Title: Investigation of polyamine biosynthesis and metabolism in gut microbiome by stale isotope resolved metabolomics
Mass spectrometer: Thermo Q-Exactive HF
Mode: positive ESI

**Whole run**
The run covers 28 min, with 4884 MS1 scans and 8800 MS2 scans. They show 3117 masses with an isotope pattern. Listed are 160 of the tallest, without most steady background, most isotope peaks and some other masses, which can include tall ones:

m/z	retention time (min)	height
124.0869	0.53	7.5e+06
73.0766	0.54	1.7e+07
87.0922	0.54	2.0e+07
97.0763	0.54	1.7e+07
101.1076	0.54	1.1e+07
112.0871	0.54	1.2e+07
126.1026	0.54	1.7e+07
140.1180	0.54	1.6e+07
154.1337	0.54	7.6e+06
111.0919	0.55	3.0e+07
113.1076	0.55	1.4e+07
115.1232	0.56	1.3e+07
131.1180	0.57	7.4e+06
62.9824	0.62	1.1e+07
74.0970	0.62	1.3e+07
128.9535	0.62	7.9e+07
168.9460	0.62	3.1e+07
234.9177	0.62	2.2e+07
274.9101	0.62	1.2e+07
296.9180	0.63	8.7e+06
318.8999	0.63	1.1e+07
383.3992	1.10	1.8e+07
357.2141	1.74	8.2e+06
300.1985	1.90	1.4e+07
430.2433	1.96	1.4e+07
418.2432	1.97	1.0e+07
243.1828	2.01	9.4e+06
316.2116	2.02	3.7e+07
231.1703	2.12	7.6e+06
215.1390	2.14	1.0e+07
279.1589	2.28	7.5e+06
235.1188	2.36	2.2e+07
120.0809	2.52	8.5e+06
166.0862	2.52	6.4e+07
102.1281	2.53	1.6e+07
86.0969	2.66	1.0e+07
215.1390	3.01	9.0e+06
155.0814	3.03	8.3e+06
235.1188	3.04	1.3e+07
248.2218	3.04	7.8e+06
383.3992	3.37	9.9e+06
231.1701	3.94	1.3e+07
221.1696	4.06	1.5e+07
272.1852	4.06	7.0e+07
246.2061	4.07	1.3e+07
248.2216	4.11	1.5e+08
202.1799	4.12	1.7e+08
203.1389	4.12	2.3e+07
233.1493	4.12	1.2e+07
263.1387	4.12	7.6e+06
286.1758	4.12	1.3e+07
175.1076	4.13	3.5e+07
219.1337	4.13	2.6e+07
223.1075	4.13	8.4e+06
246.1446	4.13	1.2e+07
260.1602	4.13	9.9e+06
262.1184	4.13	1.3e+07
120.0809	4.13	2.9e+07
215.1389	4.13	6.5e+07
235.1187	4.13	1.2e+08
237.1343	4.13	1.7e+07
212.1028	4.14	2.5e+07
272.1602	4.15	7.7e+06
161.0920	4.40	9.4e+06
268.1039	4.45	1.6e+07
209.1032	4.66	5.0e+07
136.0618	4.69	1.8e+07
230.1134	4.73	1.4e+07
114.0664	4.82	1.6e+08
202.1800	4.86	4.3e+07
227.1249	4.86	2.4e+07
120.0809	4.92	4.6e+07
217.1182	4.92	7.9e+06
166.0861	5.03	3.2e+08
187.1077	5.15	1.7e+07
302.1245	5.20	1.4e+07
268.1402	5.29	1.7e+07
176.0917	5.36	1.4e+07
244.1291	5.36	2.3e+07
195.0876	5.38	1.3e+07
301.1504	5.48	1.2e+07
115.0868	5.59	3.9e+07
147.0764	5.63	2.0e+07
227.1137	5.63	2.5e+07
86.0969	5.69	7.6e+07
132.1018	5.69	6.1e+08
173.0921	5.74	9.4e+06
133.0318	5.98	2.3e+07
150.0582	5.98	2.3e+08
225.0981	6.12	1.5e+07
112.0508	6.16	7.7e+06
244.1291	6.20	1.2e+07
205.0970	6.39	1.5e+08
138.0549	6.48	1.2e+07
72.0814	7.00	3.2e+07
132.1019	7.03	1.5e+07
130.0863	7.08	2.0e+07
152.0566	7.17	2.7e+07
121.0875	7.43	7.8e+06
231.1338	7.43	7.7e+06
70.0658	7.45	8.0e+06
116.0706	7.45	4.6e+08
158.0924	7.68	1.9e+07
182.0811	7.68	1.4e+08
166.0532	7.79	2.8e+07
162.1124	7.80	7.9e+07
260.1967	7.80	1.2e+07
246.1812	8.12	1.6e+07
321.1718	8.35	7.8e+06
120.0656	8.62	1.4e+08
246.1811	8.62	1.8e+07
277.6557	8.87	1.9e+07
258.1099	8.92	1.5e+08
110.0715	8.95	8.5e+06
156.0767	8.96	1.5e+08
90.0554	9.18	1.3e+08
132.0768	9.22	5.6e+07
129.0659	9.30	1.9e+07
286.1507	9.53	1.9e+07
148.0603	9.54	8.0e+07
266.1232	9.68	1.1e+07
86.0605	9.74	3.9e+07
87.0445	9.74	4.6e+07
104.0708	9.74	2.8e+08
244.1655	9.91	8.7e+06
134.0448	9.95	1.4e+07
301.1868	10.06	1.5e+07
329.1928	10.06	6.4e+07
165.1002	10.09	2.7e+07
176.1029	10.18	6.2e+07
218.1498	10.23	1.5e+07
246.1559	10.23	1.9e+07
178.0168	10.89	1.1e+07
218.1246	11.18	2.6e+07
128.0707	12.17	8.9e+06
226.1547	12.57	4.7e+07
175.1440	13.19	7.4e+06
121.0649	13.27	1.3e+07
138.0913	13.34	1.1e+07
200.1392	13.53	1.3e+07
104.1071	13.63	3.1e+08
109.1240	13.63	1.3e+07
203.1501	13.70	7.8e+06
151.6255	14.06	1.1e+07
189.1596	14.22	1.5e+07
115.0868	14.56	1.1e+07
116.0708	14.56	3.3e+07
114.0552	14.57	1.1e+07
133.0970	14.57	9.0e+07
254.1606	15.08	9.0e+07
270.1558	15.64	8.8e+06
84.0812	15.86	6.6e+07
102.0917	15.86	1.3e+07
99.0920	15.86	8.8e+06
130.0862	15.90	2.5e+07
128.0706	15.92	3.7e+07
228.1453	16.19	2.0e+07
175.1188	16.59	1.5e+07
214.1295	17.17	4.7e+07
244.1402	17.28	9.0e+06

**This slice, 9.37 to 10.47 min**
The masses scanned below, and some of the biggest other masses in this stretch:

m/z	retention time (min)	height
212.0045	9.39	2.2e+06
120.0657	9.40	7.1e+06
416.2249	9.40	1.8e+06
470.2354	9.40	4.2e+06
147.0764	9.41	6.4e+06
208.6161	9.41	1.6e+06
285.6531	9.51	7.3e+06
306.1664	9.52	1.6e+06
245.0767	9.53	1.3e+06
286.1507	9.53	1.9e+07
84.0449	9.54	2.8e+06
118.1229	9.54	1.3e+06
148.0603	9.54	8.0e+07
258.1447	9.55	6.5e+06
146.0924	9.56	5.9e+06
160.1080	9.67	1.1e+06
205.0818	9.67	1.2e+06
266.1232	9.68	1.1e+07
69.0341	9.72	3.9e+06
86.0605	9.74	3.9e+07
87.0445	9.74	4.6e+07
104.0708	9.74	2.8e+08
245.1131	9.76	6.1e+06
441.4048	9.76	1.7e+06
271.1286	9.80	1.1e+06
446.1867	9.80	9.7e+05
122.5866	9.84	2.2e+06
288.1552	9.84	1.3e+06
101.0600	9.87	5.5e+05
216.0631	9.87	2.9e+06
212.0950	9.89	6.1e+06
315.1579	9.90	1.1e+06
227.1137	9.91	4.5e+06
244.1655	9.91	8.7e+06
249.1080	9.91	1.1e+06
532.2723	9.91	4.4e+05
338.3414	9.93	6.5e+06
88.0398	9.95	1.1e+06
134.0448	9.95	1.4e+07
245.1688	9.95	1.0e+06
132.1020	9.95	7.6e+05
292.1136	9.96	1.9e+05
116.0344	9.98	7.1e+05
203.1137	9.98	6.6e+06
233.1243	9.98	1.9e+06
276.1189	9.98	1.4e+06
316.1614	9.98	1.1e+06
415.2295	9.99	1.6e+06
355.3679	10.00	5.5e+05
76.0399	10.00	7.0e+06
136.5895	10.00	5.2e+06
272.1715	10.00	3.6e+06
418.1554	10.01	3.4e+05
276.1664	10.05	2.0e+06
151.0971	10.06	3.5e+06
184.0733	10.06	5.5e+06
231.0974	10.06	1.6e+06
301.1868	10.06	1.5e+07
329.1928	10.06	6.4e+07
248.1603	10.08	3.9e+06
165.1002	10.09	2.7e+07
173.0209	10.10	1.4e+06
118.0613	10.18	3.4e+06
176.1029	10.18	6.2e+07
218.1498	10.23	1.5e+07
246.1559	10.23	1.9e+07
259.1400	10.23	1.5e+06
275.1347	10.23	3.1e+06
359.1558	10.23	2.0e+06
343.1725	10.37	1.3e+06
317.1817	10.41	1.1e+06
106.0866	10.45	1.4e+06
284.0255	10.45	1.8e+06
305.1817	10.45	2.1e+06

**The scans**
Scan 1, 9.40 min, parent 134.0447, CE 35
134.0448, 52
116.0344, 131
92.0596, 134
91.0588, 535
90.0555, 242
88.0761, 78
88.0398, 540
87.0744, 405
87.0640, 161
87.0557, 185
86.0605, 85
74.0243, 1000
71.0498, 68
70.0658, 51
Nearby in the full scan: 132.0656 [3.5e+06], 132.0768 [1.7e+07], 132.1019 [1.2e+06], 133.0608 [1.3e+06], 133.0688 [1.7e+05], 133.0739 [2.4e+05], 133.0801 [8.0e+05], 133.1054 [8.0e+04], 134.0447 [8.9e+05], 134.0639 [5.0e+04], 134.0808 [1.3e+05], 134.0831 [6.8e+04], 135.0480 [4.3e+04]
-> Ion formula C4H8NO4+; adduct and structure open. (p = 1.00). Likely class: Carboxylic acids and derivatives. May be an in-source fragment.
Fragment ions:
m/z 134.0448 C4H8NO4+ precursor
m/z 116.0344 C4H6NO3+ (H2O lost)
m/z 90.0555 C3H8NO2+ (CO2 lost)
m/z 88.0398 C3H6NO2+ (CH2O2 lost)
m/z 74.0243 C2H4NO2+ (C2H4O2 lost)

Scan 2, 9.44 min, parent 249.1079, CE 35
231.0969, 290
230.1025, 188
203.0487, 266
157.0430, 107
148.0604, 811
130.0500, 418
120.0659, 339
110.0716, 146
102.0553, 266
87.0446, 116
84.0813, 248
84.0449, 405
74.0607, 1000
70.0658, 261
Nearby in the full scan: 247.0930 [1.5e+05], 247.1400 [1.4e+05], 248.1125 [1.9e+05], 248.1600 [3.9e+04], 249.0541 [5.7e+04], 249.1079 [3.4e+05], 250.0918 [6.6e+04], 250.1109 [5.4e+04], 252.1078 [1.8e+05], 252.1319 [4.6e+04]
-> Likely formula C9H16N2O6 ([M+H]+, ion C9H17N2O6+). (p = 1.00). Likely class: Carboxylic acids and derivatives.
Fragment ions:
m/z 148.0604 C5H10NO4+
m/z 130.0500 C5H8NO3+
m/z 120.0659 C4H10NO3+
m/z 102.0553 C4H8NO2+
m/z 87.0446 C4H7O2+
m/z 84.0813 C5H10N+
m/z 84.0449 C4H6NO+
m/z 74.0607 C3H8NO+
m/z 70.0658 C4H8N+

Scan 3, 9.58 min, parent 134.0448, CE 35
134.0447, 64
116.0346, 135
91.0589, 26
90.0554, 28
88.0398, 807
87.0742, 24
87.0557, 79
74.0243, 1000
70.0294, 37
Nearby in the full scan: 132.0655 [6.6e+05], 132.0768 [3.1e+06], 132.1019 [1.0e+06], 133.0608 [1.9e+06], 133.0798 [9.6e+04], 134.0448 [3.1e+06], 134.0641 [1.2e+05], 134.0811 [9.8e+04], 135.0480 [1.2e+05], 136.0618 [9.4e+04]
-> Ion formula C4H8NO4+; adduct and structure open. (p = 1.00). Likely class: Carboxylic acids and derivatives.
Fragment ions:
m/z 134.0447 C4H8NO4+ precursor
m/z 116.0346 C4H6NO3+ (H2O lost)
m/z 88.0398 C3H6NO2+ (CH2O2 lost)
m/z 74.0243 C2H4NO2+ (C2H4O2 lost)

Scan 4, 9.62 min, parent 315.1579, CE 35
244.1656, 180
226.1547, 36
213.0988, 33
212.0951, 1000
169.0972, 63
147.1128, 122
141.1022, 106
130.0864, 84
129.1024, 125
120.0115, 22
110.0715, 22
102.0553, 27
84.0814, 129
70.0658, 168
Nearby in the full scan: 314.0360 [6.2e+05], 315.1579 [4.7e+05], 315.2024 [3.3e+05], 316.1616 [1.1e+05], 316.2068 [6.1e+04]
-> Small ions: 169.0972 C8H13N2O2+, 147.1128 C6H15N2O2+, 141.1022 C7H13N2O+, 130.0864 C6H12NO2+, 129.1024 C6H13N2O+, 84.0814 C5H10N+, 70.0658 C4H8N+. Often a marker: 70.0658 (proline immonium); isomers are possible.

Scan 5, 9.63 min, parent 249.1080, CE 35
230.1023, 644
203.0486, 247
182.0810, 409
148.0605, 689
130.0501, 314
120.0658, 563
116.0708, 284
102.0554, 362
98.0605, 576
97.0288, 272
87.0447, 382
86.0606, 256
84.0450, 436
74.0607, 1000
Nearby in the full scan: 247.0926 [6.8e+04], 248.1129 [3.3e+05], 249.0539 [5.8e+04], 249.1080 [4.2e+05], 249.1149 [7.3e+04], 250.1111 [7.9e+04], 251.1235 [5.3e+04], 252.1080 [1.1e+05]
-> Likely formula C9H16N2O6 ([M+H]+, ion C9H17N2O6+). (p = 1.00). Likely class: Carboxylic acids and derivatives.
Fragment ions:
m/z 148.0605 C5H10NO4+
m/z 130.0501 C5H8NO3+
m/z 120.0658 C4H10NO3+
m/z 116.0708 C5H10NO2+
m/z 102.0554 C4H8NO2+
m/z 98.0605 C5H8NO+
m/z 97.0288 C5H5O2+
m/z 87.0447 C4H7O2+
m/z 86.0606 C4H8NO+
m/z 84.0450 C4H6NO+
m/z 74.0607 C3H8NO+

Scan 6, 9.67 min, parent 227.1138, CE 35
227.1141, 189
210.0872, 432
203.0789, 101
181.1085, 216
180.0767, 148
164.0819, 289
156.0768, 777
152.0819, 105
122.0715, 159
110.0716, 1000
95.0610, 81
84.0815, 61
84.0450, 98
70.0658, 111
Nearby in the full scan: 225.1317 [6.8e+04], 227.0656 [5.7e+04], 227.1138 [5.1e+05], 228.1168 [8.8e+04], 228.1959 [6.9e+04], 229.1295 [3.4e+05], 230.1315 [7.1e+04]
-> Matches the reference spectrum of Carnosine. Formula C9H14N4O3, ion [M+H]+, structure NCCC(O)=NC(Cc1cnc[nH]1)C(=O)O. (Organic acids and derivatives / Peptidomimetics).
Fragment ions:
m/z 227.1141 C9H15N4O3+ precursor
m/z 210.0872 C9H12N3O3+ (NH3 lost)
m/z 181.1085 C8H13N4O+ (CH2O2 lost)
m/z 180.0767 C8H10N3O2+ (CH5NO lost)
m/z 164.0819 C8H10N3O+ (CH5NO2 lost)
m/z 156.0768 C6H10N3O2+ (C3H5NO lost)
m/z 152.0819 C7H10N3O+ (C2H5NO2 lost)
m/z 122.0715 C6H8N3+
m/z 110.0716 C5H8N3+ histidine immonium
m/z 95.0610 C5H7N2+

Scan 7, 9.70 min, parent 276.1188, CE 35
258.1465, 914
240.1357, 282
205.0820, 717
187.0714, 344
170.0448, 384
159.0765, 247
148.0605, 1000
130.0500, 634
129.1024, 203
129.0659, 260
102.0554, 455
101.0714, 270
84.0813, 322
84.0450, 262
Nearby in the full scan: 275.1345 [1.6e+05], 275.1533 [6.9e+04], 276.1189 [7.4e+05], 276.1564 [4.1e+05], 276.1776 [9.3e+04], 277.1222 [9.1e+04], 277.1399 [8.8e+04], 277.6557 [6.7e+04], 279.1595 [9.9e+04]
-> Ion formula C10H18N3O6+; adduct and structure open. (p = 1.00).
Fragment ions:
m/z 205.0820 C7H13N2O5+ (C3H5NO lost)
m/z 187.0714 C7H11N2O4+ (C3H7NO2 lost)
m/z 170.0448 C7H8NO4+
m/z 159.0765 C6H11N2O3+
m/z 148.0605 C5H10NO4+
m/z 130.0500 C5H8NO3+
m/z 129.1024 C6H13N2O+
m/z 129.0659 C5H9N2O2+
m/z 102.0554 C4H8NO2+
m/z 101.0714 C4H9N2O+
m/z 84.0813 C5H10N+
m/z 84.0450 C4H6NO+

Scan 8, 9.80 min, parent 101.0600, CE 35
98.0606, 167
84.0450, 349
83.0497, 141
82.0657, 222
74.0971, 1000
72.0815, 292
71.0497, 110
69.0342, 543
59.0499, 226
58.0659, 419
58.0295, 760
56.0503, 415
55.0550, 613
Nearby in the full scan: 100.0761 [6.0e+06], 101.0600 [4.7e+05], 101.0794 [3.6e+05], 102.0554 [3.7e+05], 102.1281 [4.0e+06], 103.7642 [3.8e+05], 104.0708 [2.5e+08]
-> Best ion formula, uncertain: C5H9O2+.

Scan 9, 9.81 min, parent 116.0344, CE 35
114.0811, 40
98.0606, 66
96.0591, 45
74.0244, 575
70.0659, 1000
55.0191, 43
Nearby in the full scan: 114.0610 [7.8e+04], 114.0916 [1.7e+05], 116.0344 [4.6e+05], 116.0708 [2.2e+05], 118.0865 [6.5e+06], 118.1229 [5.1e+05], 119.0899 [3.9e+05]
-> This mass peaks at the same time as that of scan 1, which has this ion among its fragments, so it may be a piece formed before the scan. From this scan alone: Ion formula C4H6NO3+; adduct and structure open. May be an in-source fragment. Some main peaks are unassigned, so the spectrum may be mixed.

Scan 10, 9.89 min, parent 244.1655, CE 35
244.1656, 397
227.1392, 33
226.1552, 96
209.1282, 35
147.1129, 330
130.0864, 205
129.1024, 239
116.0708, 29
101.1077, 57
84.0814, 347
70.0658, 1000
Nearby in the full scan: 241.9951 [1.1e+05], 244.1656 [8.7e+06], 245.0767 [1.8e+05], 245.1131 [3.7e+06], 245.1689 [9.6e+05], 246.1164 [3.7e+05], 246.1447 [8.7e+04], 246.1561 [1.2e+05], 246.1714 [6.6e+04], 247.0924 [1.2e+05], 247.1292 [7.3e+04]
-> Ion formula C11H22N3O3+; adduct and structure open. (p = 1.00). Likely class: Carboxylic acids and derivatives.
Fragment ions:
m/z 244.1656 C11H22N3O3+ precursor
m/z 226.1552 C11H20N3O2+ (H2O lost)
m/z 147.1129 C6H15N2O2+ (C5H7NO lost)
m/z 130.0864 C6H12NO2+
m/z 129.1024 C6H13N2O+
m/z 101.1077 C5H13N2+
m/z 84.0814 C5H10N+
m/z 70.0658 C4H8N+

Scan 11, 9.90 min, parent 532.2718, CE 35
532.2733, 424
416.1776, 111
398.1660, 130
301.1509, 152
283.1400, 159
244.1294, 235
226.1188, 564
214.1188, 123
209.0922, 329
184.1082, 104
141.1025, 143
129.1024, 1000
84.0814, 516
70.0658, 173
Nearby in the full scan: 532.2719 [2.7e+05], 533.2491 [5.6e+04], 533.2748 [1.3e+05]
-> Likely formula C21H37N7O9 ([M+H]+, ion C21H38N7O9+). (p = 0.97).
Fragment ions:
m/z 532.2733 C21H38N7O9+ precursor
m/z 416.1776 C16H26N5O8+
m/z 244.1294 C10H18N3O4+
m/z 226.1188 C10H16N3O3+
m/z 214.1188 C9H16N3O3+
m/z 209.0922 C10H13N2O3+
m/z 184.1082 C8H14N3O2+
m/z 141.1025 C7H13N2O+
m/z 129.1024 C6H13N2O+
m/z 84.0814 C5H10N+
m/z 70.0658 C4H8N+
Candidates for C21H37N7O9 [M+H]+, with the chance of each:
CC(C)C(NC(=O)C(CC(N)=O)NC(=O)CNC(=O)C(CCCCN)NC(=O)C(N)CC(=O)O)C(=O)O (in silico) (0.14)
not listed (0.86)

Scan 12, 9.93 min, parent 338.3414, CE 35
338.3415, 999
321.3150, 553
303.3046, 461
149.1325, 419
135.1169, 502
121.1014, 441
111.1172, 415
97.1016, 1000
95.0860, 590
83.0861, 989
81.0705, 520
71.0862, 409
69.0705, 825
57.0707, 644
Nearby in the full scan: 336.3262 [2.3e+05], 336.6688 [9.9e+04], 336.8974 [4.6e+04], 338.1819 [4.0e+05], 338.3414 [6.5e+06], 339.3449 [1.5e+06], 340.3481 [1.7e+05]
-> Ion formula C22H44NO+; adduct and structure open. (p = 1.00). Likely class: Fatty Acyls.
Fragment ions:
m/z 338.3415 C22H44NO+ precursor
m/z 321.3150 C22H41O+ (NH3 lost)
m/z 303.3046 C22H39+ (H2O + NH3 lost)
m/z 149.1325 C11H17+
m/z 135.1169 C10H15+
m/z 121.1014 C9H13+
m/z 111.1172 C8H15+
m/z 97.1016 C7H13+
m/z 95.0860 C7H11+
m/z 83.0861 C6H11+
m/z 81.0705 C6H9+
m/z 71.0862 C5H11+
m/z 69.0705 C5H9+
m/z 57.0707 C4H9+

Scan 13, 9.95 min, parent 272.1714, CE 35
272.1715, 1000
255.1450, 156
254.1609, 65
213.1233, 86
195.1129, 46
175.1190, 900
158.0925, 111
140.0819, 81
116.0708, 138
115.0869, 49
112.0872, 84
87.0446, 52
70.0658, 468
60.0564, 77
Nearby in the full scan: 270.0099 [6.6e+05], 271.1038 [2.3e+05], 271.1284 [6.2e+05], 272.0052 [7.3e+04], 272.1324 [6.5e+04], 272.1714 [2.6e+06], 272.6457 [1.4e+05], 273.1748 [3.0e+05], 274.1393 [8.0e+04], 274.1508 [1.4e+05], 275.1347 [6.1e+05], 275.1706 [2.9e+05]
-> Level 3: C11H21N5O3 | [M+H]+ | Prolylarginine or isomer | N=C(N)NCCCC(NC(=O)C1CCCN1)C(=O)O. Compound class: Organic acids and derivatives > Carboxylic acids and derivatives.
Fragment ions:
m/z 272.1715 C11H22N5O3+ precursor
m/z 255.1450 C11H19N4O3+ (NH3 lost)
m/z 254.1609 C11H20N5O2+ (H2O lost)
m/z 213.1233 C10H17N2O3+ (CH5N3 lost)
m/z 195.1129 C10H15N2O2+ (CH7N3O lost)
m/z 175.1190 C6H15N4O2+ (C5H7NO lost)
m/z 158.0925 C6H12N3O2+
m/z 140.0819 C6H10N3O+
m/z 116.0708 C5H10NO2+
m/z 115.0869 C5H11N2O+
m/z 112.0872 C5H10N3+
m/z 70.0658 C4H8N+

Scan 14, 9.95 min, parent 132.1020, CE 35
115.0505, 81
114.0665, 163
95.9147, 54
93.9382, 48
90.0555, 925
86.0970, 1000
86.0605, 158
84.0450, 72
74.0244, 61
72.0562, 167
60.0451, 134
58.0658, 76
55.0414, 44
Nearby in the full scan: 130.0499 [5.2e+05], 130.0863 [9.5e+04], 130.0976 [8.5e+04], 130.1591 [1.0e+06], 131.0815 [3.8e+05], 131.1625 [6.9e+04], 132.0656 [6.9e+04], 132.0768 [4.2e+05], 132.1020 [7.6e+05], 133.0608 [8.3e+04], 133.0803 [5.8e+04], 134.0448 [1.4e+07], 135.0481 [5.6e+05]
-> Likely formula C6H13NO2 ([M+H]+, ion C6H14NO2+). (p = 0.93). Likely class: Carboxylic acids and derivatives.
Fragment ions:
m/z 90.0555 C3H8NO2+ (C3H6 lost)
m/z 86.0970 C5H12N+ (CH2O2 lost)
m/z 86.0605 C4H8NO+ (C2H6O lost)
m/z 84.0450 C4H6NO+
m/z 74.0244 C2H4NO2+ (C4H10 lost)
m/z 60.0451 C2H6NO+ (C4H8O lost)
m/z 58.0658 C3H8N+ (C3H6O2 lost)
Candidates for C6H13NO2 [M+H]+, with the chance of each:
Leucine, CC(C)CC(N)C(=O)O (0.38)
Isoleucine, CCC(C)C(N)C(=O)O (0.06)
not listed (0.56)

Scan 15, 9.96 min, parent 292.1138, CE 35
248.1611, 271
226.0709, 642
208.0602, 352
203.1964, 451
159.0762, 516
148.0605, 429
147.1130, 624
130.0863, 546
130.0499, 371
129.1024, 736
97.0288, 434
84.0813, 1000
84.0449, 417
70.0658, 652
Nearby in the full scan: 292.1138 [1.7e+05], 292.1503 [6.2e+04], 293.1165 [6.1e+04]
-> Small ions: 147.1130 C6H15N2O2+, 130.0863 C6H12NO2+, 130.0499 C5H8NO3+, 129.1024 C6H13N2O+, 97.0288 C5H5O2+, 84.0813 C5H10N+, 84.0449 C4H6NO+, 70.0658 C4H8N+. Often a marker: 84.0813 (lysine or pipecolate immonium), 84.0449 (glutamate or glutamine fragment), 70.0658 (proline immonium); isomers are possible.

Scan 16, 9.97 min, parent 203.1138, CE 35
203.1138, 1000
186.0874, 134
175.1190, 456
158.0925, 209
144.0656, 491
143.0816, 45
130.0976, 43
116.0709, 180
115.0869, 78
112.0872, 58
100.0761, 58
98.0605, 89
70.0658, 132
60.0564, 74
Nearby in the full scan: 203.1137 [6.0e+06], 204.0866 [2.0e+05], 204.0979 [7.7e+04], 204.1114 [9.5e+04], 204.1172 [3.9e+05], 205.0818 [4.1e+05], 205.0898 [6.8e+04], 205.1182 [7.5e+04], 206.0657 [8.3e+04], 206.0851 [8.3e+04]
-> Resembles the [M+H]+ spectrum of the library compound (CCC(=O)NC(CCCN=C(N)N)C(=O)O, m/z 231.1452); the precursor differs by -C2H4. So [M+H]+ of C7H14N4O3.
Fragment ions:
m/z 203.1138 C7H15N4O3+ precursor
m/z 186.0874 C7H12N3O3+ (NH3 lost)
m/z 175.1190 C6H15N4O2+ (CO lost)
m/z 158.0925 C6H12N3O2+ (CH3NO lost)
m/z 144.0656 C6H10NO3+ (CH5N3 lost)
m/z 143.0816 C6H11N2O2+ (CH4N2O lost)
m/z 130.0976 C5H12N3O+ (C2H3NO2 lost)
m/z 116.0709 C5H10NO2+ (C2H5N3O lost)
m/z 115.0869 C5H11N2O+ (C2H4N2O2 lost)
m/z 112.0872 C5H10N3+ (C2H5NO3 lost)
m/z 100.0761 C5H10NO+
m/z 98.0605 C5H8NO+
m/z 70.0658 C4H8N+

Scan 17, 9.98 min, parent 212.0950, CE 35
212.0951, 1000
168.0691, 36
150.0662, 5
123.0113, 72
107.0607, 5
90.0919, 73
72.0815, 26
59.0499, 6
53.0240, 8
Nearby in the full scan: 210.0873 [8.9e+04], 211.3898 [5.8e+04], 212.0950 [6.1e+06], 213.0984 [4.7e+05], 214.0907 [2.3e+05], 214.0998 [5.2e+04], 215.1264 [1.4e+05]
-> Ion formula C7H18NO4S+; adduct and structure open. (p = 1.00). Likely class: Organic sulfonic acids and derivatives.
Fragment ions:
m/z 212.0951 C7H18NO4S+ precursor
m/z 168.0691 C5H14NO3S+ (C2H4O lost)
m/z 123.0113 C3H7O3S+ (C4H11NO lost)
m/z 90.0919 C4H12NO+
m/z 72.0815 C4H10N+
m/z 59.0499 C3H7O+

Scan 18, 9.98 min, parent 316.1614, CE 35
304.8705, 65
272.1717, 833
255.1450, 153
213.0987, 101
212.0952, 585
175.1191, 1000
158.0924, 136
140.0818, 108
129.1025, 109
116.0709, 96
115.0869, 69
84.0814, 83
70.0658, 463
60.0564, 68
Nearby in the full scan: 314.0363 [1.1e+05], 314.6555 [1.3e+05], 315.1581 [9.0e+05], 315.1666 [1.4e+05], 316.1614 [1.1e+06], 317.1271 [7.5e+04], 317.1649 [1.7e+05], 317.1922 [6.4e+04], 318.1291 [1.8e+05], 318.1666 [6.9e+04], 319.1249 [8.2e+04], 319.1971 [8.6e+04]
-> Likely formula C12H21N5O5 ([M+H]+, ion C12H22N5O5+). (p = 0.98). Likely class: Carboxylic acids and derivatives.
Fragment ions:
m/z 272.1717 C11H22N5O3+ (CO2 lost)
m/z 255.1450 C11H19N4O3+ (CH3NO2 lost)
m/z 175.1191 C6H15N4O2+
m/z 158.0924 C6H12N3O2+
m/z 140.0818 C6H10N3O+
m/z 129.1025 C6H13N2O+
m/z 116.0709 C5H10NO2+
m/z 115.0869 C5H11N2O+
m/z 84.0814 C5H10N+
m/z 70.0658 C4H8N+
Candidates for C12H21N5O5 [M+H]+, with the chance of each:
NC(N)=NCCCC(NC(=O)C1CCCN1C(=O)O)C(=O)O (in silico) (0.15)
not listed (0.85)

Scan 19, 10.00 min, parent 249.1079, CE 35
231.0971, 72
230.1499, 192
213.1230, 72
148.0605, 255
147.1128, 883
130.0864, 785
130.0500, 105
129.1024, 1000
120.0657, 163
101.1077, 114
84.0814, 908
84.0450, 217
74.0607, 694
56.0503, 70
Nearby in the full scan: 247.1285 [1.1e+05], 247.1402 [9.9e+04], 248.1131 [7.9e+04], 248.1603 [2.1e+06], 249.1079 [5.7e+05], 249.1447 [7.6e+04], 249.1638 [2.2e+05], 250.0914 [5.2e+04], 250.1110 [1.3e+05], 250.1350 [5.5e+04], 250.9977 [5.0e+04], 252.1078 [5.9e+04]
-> Likely formula C9H16N2O6 ([M+H]+, ion C9H17N2O6+). (p = 1.00). Likely class: Carboxylic acids and derivatives.
Fragment ions:
m/z 148.0605 C5H10NO4+
m/z 147.1128 C6H15N2O2+
m/z 130.0864 C6H12NO2+
m/z 130.0500 C5H8NO3+
m/z 129.1024 C6H13N2O+
m/z 120.0657 C4H10NO3+
m/z 101.1077 C5H13N2+
m/z 84.0814 C5H10N+
m/z 84.0450 C4H6NO+
m/z 74.0607 C3H8NO+
m/z 56.0503 C3H6N+
Candidates for C9H16N2O6 [M+H]+, with the chance of each:
Thr-Glu, CC(O)C(N)C(=O)NC(CCC(=O)O)C(=O)O (0.12)
gamma-glutamylthreonine, CC(O)C(NC(=O)CCC(N)C(=O)O)C(=O)O (0.03)
not listed (0.85)

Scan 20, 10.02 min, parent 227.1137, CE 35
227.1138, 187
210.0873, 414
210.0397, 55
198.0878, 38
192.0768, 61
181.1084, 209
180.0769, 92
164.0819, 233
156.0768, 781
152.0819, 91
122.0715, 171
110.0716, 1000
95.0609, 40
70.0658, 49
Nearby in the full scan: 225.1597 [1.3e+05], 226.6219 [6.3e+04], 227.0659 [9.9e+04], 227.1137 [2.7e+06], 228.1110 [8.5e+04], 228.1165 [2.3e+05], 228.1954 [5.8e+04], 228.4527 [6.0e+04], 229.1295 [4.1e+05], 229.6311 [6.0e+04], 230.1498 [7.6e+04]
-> C9H14N4O3, seen as [M+H]+. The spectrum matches Carnosine, NCCC(O)=NC(Cc1cnc[nH]1)C(=O)O (MSI level 2). Belongs to Peptidomimetics.
Fragment ions:
m/z 227.1138 C9H15N4O3+ precursor
m/z 210.0873 C9H12N3O3+ (NH3 lost)
m/z 198.0878 C8H12N3O3+ (CH3N lost)
m/z 192.0768 C9H10N3O2+ (H2O + NH3 lost)
m/z 181.1084 C8H13N4O+ (CH2O2 lost)
m/z 180.0769 C8H10N3O2+ (CH5NO lost)
m/z 164.0819 C8H10N3O+ (CH5NO2 lost)
m/z 156.0768 C6H10N3O2+ (C3H5NO lost)
m/z 152.0819 C7H10N3O+ (C2H5NO2 lost)
m/z 122.0715 C6H8N3+
m/z 110.0716 C5H8N3+ histidine immonium
m/z 95.0609 C5H7N2+

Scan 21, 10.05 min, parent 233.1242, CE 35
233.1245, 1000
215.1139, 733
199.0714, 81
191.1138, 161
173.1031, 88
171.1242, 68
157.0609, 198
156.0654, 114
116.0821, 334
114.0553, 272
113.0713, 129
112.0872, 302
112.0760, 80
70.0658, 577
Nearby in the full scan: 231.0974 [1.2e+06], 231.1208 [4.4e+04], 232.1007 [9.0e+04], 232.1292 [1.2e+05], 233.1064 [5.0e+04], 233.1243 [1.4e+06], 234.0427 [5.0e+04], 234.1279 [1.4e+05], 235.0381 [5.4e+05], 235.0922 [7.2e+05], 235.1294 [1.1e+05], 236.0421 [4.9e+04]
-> Likely formula C8H16N4O4 ([M+H]+, ion C8H17N4O4+). (p = 0.99). Likely class: Carboxylic acids and derivatives.
Fragment ions:
m/z 233.1245 C8H17N4O4+ precursor
m/z 215.1139 C8H15N4O3+ (H2O lost)
m/z 191.1138 C6H15N4O3+ (C2H2O lost)
m/z 173.1031 C6H13N4O2+ (C2H4O2 lost)
m/z 171.1242 C7H15N4O+ (CH2O3 lost)
m/z 157.0609 C6H9N2O3+ (C2H8N2O lost)
m/z 156.0654 C7H10NO3+ (CH7N3O lost)
m/z 116.0821 C4H10N3O+
m/z 114.0553 C5H8NO2+
m/z 113.0713 C5H9N2O+
m/z 112.0872 C5H10N3+
m/z 112.0760 C6H10NO+
m/z 70.0658 C4H8N+

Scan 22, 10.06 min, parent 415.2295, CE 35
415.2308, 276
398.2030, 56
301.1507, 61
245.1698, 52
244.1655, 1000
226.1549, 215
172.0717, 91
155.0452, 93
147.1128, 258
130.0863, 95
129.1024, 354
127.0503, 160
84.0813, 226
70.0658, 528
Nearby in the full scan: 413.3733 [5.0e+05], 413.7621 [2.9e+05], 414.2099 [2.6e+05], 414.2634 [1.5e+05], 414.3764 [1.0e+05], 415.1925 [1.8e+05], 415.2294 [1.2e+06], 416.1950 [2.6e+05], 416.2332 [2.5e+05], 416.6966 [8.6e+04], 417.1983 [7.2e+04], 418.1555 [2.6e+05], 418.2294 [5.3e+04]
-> Likely formula C17H30N6O6 ([M+H]+, ion C17H31N6O6+). (p = 0.99). Likely class: Polypeptides.
Fragment ions:
m/z 415.2308 C17H31N6O6+ precursor
m/z 301.1507 C12H21N4O5+
m/z 244.1655 C11H22N3O3+
m/z 226.1549 C11H20N3O2+
m/z 172.0717 C6H10N3O3+
m/z 155.0452 C6H7N2O3+
m/z 147.1128 C6H15N2O2+
m/z 130.0863 C6H12NO2+
m/z 129.1024 C6H13N2O+
m/z 127.0503 C5H7N2O2+
m/z 84.0813 C5H10N+
m/z 70.0658 C4H8N+
Candidates for C17H30N6O6 [M+H]+, with the chance of each:
NCCCCC(NC(=O)C1CCCN1C(=O)C(CC(N)=O)NC(=O)CN)C(=O)O (in silico) (0.11)
not listed (0.89)

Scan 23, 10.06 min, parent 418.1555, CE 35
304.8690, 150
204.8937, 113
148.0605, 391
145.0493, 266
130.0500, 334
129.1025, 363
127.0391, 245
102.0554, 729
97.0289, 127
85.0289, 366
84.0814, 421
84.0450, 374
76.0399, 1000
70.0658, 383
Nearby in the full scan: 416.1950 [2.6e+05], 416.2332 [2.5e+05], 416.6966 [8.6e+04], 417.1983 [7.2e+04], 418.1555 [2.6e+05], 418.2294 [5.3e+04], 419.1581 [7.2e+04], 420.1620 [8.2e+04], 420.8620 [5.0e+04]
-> Best ion formula, uncertain: C14H28NO13+. (p = 0.51).
Fragment ions:
m/z 145.0493 C6H9O4+
m/z 127.0391 C6H7O3+
m/z 97.0289 C5H5O2+
m/z 85.0289 C4H5O2+

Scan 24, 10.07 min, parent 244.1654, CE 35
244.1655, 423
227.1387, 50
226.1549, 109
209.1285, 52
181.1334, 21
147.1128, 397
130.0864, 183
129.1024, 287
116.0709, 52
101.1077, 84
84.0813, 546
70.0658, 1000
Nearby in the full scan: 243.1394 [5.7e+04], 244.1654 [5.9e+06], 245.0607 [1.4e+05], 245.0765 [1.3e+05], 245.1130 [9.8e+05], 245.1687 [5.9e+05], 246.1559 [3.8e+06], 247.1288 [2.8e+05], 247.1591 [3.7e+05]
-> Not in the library, but it fragments like H-Lys-Leu-OH (CC(C)CC(NC(=O)C(N)CCCCN)C(=O)O) offset by -16.0313 = -CH4. So [M+H]+ of C11H21N3O3. Treat the relationship as a lead only.
Fragment ions:
m/z 244.1655 C11H22N3O3+ precursor
m/z 227.1387 C11H19N2O3+ (NH3 lost)
m/z 226.1549 C11H20N3O2+ (H2O lost)
m/z 209.1285 C11H17N2O2+ (H2O + NH3 lost)
m/z 181.1334 C10H17N2O+ (CH5NO2 lost)
m/z 147.1128 C6H15N2O2+ (C5H7NO lost)
m/z 130.0864 C6H12NO2+
m/z 129.1024 C6H13N2O+
m/z 116.0709 C5H10NO2+
m/z 101.1077 C5H13N2+
m/z 84.0813 C5H10N+
m/z 70.0658 C4H8N+

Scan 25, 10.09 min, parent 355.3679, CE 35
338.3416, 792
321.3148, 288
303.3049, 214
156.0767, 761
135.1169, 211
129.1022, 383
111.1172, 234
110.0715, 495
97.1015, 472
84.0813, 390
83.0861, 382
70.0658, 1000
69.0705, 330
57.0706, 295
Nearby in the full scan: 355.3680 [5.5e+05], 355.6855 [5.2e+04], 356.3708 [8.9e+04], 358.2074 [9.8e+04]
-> Tentatively the lipid FA 22:1 amide (C22H43NO, [M+NH4]+). A better scan would help confirm this. (p = 0.73).
Fragment ions:
m/z 338.3416 C22H44NO+ (NH3 lost)
m/z 135.1169 C10H15+
m/z 129.1022 C6H13N2O+
m/z 111.1172 C8H15+
m/z 97.1015 C7H13+
m/z 84.0813 C5H10N+
m/z 83.0861 C6H11+
m/z 70.0658 C4H8N+
m/z 69.0705 C5H9+
m/z 57.0706 C4H9+

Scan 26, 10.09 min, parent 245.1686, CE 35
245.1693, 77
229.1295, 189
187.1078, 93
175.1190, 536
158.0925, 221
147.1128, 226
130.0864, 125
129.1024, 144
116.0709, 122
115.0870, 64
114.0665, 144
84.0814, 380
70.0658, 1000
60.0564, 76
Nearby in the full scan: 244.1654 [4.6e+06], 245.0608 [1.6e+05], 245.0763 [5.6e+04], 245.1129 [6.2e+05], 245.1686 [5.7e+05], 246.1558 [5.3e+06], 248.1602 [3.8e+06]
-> Likely formula C11H21N3O3 ([M+H]+, ion C11H22N3O3+). (p = 0.92) Likely class: Carboxylic acids and derivatives. What was isolated is the M+1 isotope of that ion. The spectrum may be mixed.

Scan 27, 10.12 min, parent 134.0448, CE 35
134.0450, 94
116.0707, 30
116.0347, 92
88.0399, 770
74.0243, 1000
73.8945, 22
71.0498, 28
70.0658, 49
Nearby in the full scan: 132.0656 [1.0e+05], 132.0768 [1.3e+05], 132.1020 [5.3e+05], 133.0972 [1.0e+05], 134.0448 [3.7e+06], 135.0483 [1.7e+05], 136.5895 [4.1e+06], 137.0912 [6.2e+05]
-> Ion formula C4H8NO4+; adduct and structure open. (p = 1.00). Likely class: Carboxylic acids and derivatives.
Fragment ions:
m/z 134.0450 C4H8NO4+ precursor
m/z 116.0347 C4H6NO3+ (H2O lost)
m/z 88.0399 C3H6NO2+ (CH2O2 lost)
m/z 74.0243 C2H4NO2+ (C2H4O2 lost)

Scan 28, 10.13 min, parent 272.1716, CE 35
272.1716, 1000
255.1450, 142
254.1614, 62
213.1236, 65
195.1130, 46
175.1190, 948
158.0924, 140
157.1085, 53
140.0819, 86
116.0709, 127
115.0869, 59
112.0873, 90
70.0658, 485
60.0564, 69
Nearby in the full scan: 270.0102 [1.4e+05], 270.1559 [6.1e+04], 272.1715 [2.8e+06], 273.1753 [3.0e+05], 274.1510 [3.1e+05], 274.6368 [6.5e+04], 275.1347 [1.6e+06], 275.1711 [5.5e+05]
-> Level 3: C11H21N5O3 | [M+H]+ | Prolylarginine or isomer | C1CCC(C(=O)NC(CCCNC(=N)N)C(=O)O)N1. Class: Carboxylic acids and derivatives.
Fragment ions:
m/z 272.1716 C11H22N5O3+ precursor
m/z 255.1450 C11H19N4O3+ (NH3 lost)
m/z 254.1614 C11H20N5O2+ (H2O lost)
m/z 213.1236 C10H17N2O3+ (CH5N3 lost)
m/z 195.1130 C10H15N2O2+ (CH7N3O lost)
m/z 175.1190 C6H15N4O2+ (C5H7NO lost)
m/z 158.0924 C6H12N3O2+
m/z 157.1085 C6H13N4O+
m/z 140.0819 C6H10N3O+
m/z 116.0709 C5H10NO2+
m/z 115.0869 C5H11N2O+
m/z 112.0873 C5H10N3+
m/z 70.0658 C4H8N+

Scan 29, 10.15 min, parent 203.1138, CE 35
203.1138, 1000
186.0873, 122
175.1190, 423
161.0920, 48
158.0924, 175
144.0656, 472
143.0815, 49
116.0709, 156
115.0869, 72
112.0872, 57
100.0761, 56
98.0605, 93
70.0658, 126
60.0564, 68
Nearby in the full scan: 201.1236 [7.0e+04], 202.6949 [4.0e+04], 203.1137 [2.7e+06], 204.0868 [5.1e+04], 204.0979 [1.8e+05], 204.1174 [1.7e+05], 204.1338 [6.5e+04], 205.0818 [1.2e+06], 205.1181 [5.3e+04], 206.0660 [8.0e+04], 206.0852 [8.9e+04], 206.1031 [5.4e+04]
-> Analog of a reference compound (CCC(=O)NC(CCCN=C(N)N)C(=O)O); mass difference -28.0313, -C2H4. Ion C7H15N4O3+, neutral C7H14N4O3.
Fragment ions:
m/z 203.1138 C7H15N4O3+ precursor
m/z 186.0873 C7H12N3O3+ (NH3 lost)
m/z 175.1190 C6H15N4O2+ (CO lost)
m/z 161.0920 C6H13N2O3+ (CH2N2 lost)
m/z 158.0924 C6H12N3O2+ (CH3NO lost)
m/z 144.0656 C6H10NO3+ (CH5N3 lost)
m/z 143.0815 C6H11N2O2+ (CH4N2O lost)
m/z 116.0709 C5H10NO2+ (C2H5N3O lost)
m/z 115.0869 C5H11N2O+ (C2H4N2O2 lost)
m/z 112.0872 C5H10N3+ (C2H5NO3 lost)
m/z 100.0761 C5H10NO+
m/z 98.0605 C5H8NO+
m/z 70.0658 C4H8N+

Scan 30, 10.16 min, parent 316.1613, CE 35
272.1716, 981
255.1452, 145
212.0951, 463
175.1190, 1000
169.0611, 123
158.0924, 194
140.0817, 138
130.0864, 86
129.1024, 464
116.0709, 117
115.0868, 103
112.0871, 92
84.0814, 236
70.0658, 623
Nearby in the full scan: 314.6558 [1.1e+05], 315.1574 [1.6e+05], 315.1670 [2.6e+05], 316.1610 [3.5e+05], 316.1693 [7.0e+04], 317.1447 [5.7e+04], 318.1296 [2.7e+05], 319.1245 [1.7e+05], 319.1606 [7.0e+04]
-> Likely formula C12H21N5O5 ([M+H]+, ion C12H22N5O5+). (p = 0.98). Likely class: Carboxylic acids and derivatives.
Fragment ions:
m/z 272.1716 C11H22N5O3+ (CO2 lost)
m/z 255.1452 C11H19N4O3+ (CH3NO2 lost)
m/z 175.1190 C6H15N4O2+
m/z 169.0611 C7H9N2O3+
m/z 158.0924 C6H12N3O2+
m/z 140.0817 C6H10N3O+
m/z 130.0864 C6H12NO2+
m/z 129.1024 C6H13N2O+
m/z 116.0709 C5H10NO2+
m/z 115.0868 C5H11N2O+
m/z 112.0871 C5H10N3+
m/z 84.0814 C5H10N+
m/z 70.0658 C4H8N+
Candidates for C12H21N5O5 [M+H]+, with the chance of each:
NC(N)=NCCCC(NC(=O)C1CCCN1C(=O)O)C(=O)O (in silico) (0.15)
not listed (0.85)

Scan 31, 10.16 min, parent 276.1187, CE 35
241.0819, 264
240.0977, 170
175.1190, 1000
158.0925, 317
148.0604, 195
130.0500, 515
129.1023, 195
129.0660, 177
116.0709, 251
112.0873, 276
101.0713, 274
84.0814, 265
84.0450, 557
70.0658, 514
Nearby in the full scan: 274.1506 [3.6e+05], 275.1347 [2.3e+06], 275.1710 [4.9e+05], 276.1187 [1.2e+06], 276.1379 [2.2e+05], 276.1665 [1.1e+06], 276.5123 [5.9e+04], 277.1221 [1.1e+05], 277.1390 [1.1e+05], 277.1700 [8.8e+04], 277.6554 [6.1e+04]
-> Ion formula C10H18N3O6+; adduct and structure open. (p = 0.97) Likely class: Carboxylic acids and derivatives. The spectrum may be mixed.
Fragment ions:
m/z 241.0819 C10H13N2O5+ (H2O + NH3 lost)
m/z 240.0977 C10H14N3O4+ (2 H2O lost)
m/z 158.0925 C6H12N3O2+
m/z 148.0604 C5H10NO4+
m/z 130.0500 C5H8NO3+
m/z 129.1023 C6H13N2O+
m/z 129.0660 C5H9N2O2+
m/z 116.0709 C5H10NO2+
m/z 112.0873 C5H10N3+
m/z 101.0713 C4H9N2O+
m/z 84.0814 C5H10N+
m/z 84.0450 C4H6NO+
m/z 70.0658 C4H8N+

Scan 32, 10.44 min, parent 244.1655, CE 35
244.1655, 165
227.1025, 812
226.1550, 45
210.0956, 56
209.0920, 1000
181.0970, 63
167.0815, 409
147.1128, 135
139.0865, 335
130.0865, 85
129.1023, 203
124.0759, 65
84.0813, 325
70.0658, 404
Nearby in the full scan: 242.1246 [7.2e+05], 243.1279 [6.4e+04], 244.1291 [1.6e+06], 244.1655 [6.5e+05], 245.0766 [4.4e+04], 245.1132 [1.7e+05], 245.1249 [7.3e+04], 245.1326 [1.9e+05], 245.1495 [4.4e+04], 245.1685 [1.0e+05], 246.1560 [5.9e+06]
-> Ion formula C11H22N3O3+; adduct and structure open. A better scan would help confirm this. The spectrum may be mixed.

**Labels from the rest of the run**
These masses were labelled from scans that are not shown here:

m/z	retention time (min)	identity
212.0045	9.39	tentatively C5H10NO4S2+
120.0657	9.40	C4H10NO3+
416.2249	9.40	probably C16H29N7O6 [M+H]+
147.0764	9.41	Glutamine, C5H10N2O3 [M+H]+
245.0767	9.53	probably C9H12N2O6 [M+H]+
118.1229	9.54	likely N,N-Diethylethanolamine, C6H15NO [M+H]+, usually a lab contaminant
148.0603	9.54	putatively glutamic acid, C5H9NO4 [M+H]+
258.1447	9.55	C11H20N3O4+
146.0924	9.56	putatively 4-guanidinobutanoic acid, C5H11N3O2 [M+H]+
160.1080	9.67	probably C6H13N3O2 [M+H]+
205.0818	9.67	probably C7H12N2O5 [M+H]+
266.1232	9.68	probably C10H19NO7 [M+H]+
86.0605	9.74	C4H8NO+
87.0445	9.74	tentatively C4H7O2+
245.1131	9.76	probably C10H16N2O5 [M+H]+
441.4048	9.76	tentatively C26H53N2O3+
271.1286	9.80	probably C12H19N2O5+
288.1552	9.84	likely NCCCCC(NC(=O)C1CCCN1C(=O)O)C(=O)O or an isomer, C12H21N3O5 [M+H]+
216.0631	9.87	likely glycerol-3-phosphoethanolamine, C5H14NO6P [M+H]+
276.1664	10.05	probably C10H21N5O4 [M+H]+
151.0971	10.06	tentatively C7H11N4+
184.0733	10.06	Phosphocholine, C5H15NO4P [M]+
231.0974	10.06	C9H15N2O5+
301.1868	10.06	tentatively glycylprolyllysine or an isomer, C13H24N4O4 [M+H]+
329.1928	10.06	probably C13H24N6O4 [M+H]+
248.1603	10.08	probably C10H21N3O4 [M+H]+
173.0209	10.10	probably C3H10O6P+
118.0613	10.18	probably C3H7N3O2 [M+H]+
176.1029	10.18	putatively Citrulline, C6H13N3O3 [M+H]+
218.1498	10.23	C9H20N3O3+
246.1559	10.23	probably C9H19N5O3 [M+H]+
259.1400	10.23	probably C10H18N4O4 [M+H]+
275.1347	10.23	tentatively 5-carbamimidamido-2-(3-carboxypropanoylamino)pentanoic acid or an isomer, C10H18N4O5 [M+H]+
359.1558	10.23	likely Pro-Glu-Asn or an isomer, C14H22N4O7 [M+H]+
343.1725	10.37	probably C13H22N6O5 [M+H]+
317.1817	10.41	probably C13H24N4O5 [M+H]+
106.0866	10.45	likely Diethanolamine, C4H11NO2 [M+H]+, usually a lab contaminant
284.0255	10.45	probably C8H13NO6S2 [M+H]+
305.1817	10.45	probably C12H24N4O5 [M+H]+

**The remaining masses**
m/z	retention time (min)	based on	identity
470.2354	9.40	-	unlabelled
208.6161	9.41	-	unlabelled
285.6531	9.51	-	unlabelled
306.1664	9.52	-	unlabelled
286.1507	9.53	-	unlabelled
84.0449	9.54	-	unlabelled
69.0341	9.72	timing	probably [M+H-H2O]+ of the molecule that gives 87.0445 (tentatively C4H6O2)
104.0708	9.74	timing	probably [M+NH4]+ of the molecule that gives 87.0445 (tentatively C4H6O2)
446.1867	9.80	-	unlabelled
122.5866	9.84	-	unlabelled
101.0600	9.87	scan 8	tentatively C5H9O2+
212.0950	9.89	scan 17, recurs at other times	C7H18NO4S+ (perhaps background, or a peak's tail)
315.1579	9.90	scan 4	unlabelled
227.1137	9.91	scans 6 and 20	putatively Carnosine, C9H14N4O3 [M+H]+
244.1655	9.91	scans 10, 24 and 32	probably C11H21N3O3 [M+H]+
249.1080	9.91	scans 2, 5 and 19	probably C9H16N2O6 [M+H]+
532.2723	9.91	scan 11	probably C21H37N7O9 [M+H]+
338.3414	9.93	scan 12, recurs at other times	C22H44NO+ (perhaps background, or a peak's tail)
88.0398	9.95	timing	probably an in-source fragment of the molecule that gives 134.0448 (C4H8NO4+)
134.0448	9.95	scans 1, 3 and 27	C4H8NO4+
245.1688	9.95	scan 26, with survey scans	probably an isotope peak of 244.1655
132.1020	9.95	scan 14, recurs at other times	probably C6H13NO2 [M+H]+ (perhaps background, or a peak's tail)
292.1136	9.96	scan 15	unlabelled
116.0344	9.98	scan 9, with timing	C4H6NO3+, probably an in-source fragment of the molecule that gives 134.0448 (C4H8NO4+)
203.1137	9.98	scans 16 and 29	probably C7H14N4O3 [M+H]+
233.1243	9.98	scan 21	probably C8H16N4O4 [M+H]+
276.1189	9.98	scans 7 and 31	C10H18N3O6+
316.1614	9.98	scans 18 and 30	probably C12H21N5O5 [M+H]+
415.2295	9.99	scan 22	probably C17H30N6O6 [M+H]+
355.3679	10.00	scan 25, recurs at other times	tentatively FA 22:1 amide, C22H43NO [M+NH4]+, usually a lab contaminant (perhaps background, or a peak's tail)
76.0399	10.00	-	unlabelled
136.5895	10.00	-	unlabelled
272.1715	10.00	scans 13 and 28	tentatively Prolylarginine or an isomer, C11H21N5O3 [M+H]+
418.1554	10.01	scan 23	tentatively C14H28NO13+
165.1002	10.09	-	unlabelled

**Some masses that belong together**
- At 9.74 min, 3 masses probably come from one molecule, C4H6O2: 87.0445 [M+H]+, 104.0708 [M+NH4]+ and 69.0341 [M+H-H2O]+.